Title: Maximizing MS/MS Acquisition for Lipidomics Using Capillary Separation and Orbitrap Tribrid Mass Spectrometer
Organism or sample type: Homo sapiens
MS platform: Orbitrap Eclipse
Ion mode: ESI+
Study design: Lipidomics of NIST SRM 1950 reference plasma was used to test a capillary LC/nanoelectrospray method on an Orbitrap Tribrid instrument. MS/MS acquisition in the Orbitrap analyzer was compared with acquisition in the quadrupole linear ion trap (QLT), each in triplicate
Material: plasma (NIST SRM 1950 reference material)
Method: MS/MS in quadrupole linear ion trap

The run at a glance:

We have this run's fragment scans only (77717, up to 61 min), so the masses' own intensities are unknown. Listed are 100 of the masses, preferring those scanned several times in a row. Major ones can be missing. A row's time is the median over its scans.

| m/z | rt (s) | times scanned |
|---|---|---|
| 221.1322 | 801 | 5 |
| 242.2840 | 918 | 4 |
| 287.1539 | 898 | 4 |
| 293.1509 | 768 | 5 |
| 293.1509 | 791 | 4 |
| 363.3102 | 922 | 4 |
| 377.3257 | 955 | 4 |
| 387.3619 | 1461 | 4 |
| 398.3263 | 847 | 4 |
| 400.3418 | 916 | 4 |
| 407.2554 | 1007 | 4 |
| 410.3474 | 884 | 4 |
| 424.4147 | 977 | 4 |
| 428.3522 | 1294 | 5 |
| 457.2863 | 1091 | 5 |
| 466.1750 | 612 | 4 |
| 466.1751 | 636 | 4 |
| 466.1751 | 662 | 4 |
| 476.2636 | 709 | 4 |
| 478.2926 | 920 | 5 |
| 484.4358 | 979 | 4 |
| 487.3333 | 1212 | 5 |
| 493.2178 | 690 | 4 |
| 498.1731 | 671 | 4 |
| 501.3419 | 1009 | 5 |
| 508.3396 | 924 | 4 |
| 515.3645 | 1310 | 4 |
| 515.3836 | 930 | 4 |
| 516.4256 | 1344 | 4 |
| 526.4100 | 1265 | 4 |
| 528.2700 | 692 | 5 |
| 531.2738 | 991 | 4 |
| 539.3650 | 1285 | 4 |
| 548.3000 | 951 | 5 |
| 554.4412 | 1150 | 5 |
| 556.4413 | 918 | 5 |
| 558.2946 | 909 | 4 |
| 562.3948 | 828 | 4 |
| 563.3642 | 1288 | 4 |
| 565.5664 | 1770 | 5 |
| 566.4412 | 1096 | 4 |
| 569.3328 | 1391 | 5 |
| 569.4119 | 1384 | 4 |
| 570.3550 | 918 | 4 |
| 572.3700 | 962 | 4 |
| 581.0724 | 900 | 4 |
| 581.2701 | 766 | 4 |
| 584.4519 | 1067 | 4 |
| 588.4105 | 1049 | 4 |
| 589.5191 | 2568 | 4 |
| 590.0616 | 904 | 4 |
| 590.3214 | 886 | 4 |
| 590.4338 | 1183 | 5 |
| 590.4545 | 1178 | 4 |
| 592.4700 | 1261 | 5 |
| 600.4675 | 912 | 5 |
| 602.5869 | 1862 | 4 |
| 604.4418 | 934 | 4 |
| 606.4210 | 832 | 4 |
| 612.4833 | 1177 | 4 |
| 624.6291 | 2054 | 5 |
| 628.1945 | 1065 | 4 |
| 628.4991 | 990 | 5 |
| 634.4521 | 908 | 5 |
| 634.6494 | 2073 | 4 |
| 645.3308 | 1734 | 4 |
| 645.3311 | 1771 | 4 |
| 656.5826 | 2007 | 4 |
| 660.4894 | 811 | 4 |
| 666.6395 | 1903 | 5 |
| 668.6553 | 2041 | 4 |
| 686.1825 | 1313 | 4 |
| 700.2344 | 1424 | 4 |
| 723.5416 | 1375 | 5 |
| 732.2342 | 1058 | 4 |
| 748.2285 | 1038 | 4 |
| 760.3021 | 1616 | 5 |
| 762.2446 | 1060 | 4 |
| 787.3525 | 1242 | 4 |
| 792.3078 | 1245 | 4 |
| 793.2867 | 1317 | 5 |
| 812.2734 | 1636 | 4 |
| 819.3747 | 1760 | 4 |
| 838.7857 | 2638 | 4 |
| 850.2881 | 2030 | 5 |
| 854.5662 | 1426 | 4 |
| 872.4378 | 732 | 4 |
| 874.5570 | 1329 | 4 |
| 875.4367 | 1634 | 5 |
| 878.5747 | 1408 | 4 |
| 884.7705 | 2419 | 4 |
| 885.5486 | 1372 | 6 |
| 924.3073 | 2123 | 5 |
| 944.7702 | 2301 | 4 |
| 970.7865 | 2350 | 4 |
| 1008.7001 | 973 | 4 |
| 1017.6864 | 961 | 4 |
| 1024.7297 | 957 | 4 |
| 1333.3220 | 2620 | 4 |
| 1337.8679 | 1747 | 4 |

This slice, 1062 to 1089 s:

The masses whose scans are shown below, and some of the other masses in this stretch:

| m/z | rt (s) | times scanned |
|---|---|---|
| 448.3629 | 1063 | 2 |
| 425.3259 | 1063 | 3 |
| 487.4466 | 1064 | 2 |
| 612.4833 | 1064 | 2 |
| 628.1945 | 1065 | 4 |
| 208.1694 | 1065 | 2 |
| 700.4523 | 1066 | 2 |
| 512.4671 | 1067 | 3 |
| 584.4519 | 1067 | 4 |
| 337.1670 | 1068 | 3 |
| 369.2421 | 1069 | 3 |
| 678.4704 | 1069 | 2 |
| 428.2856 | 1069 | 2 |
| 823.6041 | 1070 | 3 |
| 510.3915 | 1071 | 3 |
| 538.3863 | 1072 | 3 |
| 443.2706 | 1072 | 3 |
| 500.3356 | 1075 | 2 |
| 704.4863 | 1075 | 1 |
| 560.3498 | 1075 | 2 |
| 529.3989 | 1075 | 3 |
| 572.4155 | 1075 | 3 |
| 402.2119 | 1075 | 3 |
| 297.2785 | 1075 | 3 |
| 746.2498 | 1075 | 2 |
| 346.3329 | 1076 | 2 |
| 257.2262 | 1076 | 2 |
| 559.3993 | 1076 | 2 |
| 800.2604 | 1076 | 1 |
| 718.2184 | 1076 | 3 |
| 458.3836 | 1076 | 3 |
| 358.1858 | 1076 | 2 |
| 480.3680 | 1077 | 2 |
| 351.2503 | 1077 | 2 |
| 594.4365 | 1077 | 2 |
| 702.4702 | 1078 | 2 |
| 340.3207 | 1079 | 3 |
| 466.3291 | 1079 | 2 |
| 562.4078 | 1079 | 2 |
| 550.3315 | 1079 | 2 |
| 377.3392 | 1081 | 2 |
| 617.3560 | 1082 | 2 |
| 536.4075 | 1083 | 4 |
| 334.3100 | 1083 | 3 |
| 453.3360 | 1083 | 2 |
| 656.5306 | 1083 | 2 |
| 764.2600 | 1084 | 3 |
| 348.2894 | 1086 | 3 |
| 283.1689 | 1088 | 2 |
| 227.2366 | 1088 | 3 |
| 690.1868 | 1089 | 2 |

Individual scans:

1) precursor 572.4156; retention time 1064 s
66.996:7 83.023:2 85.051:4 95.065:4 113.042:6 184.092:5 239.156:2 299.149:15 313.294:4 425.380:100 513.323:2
Composition C31H58NO8+; not identified further. This scan alone may not settle the call.

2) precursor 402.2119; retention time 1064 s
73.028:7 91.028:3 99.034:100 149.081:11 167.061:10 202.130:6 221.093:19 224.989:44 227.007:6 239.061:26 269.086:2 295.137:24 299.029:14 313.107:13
Likely siloxane background ion. This scan alone may not settle the call. (p = 0.93)

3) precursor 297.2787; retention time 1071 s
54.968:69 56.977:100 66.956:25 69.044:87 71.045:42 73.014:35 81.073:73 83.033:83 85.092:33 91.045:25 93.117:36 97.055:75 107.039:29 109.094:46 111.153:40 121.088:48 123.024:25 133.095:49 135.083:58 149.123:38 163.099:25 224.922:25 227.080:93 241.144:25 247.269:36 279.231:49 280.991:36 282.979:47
Composition C19H37O2+; not identified further. This scan alone may not settle the call. Much of the strong signal is not assigned to this ion.

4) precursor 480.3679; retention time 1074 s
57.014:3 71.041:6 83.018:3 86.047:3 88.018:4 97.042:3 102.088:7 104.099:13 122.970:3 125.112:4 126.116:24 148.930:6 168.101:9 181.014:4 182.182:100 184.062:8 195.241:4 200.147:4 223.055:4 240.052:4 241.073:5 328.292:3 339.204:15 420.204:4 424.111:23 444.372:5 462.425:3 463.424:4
Best ion formula, uncertain: C28H50NO5+. This scan alone may not settle the call.

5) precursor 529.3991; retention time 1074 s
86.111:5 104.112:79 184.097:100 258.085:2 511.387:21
Best ion formula, uncertain: C32H53N2O4+. (p = 0.58).
Candidates for C32H53N2O4 [M]+, with the chance of each:
Rocuronium, C=CC[N+]1(C2CC3C4CCC5CC(O)C(N6CCOCC6)CC5(C)C4CCC3(C)C2OC(C)=O)CCCC1 (0.12)
other (0.88)
Fragment ions:
184.097 C9H14NO3+
511.387 C32H51N2O3+ (H2O lost)

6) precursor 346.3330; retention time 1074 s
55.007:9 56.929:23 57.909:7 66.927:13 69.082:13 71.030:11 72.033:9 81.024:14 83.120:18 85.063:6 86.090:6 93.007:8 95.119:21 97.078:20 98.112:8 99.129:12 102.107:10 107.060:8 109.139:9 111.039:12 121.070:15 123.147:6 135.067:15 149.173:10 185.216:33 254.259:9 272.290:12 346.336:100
No confident match or formula.

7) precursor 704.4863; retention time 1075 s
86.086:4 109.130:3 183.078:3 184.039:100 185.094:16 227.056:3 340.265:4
Best ion formula, uncertain: C37H71NO9P+. This scan alone may not settle the call. (p = 0.77).
Fragment ions:
184.039 C11H6NO2+
185.094 C6H18O4P+

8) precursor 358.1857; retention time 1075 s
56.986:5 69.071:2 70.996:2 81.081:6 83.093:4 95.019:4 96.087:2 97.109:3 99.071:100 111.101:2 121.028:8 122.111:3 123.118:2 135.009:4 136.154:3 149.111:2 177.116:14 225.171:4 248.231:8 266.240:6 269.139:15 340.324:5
Best ion formula, uncertain: C17H28NO7+. This scan alone may not settle the call. Much of the strong signal is not assigned to this ion.

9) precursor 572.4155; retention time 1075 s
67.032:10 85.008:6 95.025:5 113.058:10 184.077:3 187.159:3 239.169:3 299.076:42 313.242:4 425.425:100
Composition C31H58NO8+; not identified further. This scan alone may not settle the call.

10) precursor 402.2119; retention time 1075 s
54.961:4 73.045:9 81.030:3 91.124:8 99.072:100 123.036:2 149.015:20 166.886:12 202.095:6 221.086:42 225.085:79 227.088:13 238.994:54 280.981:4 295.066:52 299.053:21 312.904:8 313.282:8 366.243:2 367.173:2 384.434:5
Likely siloxane background ion. This scan alone may not settle the call. (p = 0.93)

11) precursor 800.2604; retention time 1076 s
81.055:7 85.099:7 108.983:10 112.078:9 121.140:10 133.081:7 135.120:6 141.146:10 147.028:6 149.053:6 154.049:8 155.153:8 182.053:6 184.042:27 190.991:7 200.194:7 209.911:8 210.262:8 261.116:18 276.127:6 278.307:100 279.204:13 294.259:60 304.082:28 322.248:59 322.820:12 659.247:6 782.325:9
Unknown.

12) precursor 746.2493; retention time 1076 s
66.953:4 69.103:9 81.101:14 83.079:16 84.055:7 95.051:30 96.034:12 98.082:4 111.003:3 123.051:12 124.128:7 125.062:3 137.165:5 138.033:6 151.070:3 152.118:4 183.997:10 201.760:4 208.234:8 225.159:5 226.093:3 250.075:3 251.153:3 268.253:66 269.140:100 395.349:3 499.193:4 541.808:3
Best ion formula, uncertain: C32H44NO19+. Much of the strong signal is not assigned to this ion.

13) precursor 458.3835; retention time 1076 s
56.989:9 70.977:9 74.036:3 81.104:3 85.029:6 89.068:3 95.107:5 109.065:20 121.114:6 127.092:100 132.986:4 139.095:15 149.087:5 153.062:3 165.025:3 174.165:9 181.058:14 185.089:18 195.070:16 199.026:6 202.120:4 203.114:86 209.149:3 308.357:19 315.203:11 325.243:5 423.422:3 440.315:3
Composition C26H52NO5+; not identified further. This scan alone may not settle the call. Much of the strong signal is not assigned to this ion.

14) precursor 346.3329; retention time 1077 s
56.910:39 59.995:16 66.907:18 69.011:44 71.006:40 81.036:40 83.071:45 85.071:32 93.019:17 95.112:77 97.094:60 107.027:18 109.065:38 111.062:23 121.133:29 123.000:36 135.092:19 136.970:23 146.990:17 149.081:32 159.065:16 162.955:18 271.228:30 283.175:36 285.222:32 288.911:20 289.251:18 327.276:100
No confident match or formula.

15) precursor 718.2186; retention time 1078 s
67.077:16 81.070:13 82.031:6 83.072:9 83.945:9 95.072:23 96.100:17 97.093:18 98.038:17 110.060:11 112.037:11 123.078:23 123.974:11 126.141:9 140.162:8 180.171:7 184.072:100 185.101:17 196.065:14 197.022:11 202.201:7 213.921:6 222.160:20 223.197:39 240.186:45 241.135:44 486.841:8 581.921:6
Formula C30H30F3N9O9 ([M+H]+), rings plus double bonds: 19. No structure assigned.
Fragment ions:
81.070 C6H9+
185.101 C5H12F3N4+
240.186 C13H23FN3+
241.135 C9H19F2N2O3+

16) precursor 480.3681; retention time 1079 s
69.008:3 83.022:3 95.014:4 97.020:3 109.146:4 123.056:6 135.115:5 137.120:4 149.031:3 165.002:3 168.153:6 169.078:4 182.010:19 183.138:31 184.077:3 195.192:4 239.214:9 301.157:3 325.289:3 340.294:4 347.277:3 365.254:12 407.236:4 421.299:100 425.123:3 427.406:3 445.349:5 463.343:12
Ion C28H50NO5+, likely [M+H]+ of C28H49NO5; structure open.

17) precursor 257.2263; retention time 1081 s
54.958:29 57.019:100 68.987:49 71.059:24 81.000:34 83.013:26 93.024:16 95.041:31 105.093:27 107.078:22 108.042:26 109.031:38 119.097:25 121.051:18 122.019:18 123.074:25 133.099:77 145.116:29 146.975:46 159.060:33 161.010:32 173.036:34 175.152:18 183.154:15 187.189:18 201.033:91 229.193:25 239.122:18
Unknown.

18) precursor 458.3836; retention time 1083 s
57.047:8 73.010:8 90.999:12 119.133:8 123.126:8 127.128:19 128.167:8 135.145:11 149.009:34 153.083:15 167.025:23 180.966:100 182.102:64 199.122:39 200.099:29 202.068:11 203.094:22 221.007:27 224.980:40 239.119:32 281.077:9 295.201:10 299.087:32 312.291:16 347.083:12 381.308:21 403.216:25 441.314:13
Composition C26H52NO5+; not identified further. This scan alone may not settle the call. Much of the strong signal is not assigned to this ion.

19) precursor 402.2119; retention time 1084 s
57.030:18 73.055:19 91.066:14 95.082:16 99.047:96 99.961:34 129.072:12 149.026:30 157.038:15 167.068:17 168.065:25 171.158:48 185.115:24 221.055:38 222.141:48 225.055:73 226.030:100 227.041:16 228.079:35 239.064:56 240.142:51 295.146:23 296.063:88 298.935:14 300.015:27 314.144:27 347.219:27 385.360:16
Best ion formula, uncertain: C19H32NO8+. Much of the strong signal is not assigned to this ion.

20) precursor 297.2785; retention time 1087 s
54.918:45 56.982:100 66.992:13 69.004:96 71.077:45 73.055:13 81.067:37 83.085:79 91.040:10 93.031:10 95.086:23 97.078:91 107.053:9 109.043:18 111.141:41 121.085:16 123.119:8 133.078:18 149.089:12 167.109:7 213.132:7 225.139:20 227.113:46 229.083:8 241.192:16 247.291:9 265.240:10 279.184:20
Best ion formula, uncertain: C19H37O2+. Much of the strong signal is not assigned to this ion.

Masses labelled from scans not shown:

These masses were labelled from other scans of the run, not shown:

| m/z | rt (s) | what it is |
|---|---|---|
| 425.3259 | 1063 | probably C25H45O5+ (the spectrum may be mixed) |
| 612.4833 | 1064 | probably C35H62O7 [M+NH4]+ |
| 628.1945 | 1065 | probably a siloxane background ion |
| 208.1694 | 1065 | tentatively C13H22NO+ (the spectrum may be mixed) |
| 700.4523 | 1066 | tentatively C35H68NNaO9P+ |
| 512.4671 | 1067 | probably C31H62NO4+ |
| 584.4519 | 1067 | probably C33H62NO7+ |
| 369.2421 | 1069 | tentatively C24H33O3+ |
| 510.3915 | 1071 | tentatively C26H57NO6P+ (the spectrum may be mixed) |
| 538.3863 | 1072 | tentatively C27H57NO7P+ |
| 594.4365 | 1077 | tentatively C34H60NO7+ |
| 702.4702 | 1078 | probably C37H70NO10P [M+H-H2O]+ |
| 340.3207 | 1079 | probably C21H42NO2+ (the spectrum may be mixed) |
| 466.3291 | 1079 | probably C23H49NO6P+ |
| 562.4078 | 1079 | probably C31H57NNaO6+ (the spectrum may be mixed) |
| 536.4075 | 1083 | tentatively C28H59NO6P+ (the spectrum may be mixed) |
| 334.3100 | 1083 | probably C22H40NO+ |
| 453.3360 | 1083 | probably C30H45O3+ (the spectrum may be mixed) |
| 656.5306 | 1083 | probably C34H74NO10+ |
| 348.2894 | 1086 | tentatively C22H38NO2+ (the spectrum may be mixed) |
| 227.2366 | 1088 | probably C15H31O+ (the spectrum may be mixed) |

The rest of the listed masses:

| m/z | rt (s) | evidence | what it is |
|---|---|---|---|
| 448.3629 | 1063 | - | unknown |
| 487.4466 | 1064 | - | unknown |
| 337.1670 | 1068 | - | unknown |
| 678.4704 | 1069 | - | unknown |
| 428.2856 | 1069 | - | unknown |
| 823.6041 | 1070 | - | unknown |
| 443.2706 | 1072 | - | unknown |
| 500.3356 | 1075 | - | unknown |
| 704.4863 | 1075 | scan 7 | tentatively C37H71NO9P+ |
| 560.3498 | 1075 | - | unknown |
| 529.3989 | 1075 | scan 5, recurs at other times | tentatively C32H53N2O4+ (perhaps background, or a peak's tail) |
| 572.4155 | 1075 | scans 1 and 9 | probably C31H58NO8+ |
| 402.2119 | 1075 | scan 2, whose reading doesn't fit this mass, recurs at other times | unknown (perhaps background, or a peak's tail) |
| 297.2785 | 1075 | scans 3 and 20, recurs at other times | probably C19H37O2+ (the spectrum may be mixed) (perhaps background, or a peak's tail) |
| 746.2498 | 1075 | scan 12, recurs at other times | tentatively C32H44NO19+ (the spectrum may be mixed) (perhaps background, or a peak's tail) |
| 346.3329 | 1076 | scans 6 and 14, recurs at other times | unknown (perhaps background, or a peak's tail) |
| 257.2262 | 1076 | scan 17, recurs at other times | unknown (perhaps background, or a peak's tail) |
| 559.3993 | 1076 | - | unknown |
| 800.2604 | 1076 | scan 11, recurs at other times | unknown (perhaps background, or a peak's tail) |
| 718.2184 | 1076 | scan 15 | probably C30H30F3N9O9 [M+H]+ |
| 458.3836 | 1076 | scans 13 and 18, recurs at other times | probably C26H52NO5+ (the spectrum may be mixed) (perhaps background, or a peak's tail) |
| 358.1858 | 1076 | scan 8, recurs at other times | tentatively C17H28NO7+ (the spectrum may be mixed) (perhaps background, or a peak's tail) |
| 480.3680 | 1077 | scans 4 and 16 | probably C28H49NO5 [M+H]+ |
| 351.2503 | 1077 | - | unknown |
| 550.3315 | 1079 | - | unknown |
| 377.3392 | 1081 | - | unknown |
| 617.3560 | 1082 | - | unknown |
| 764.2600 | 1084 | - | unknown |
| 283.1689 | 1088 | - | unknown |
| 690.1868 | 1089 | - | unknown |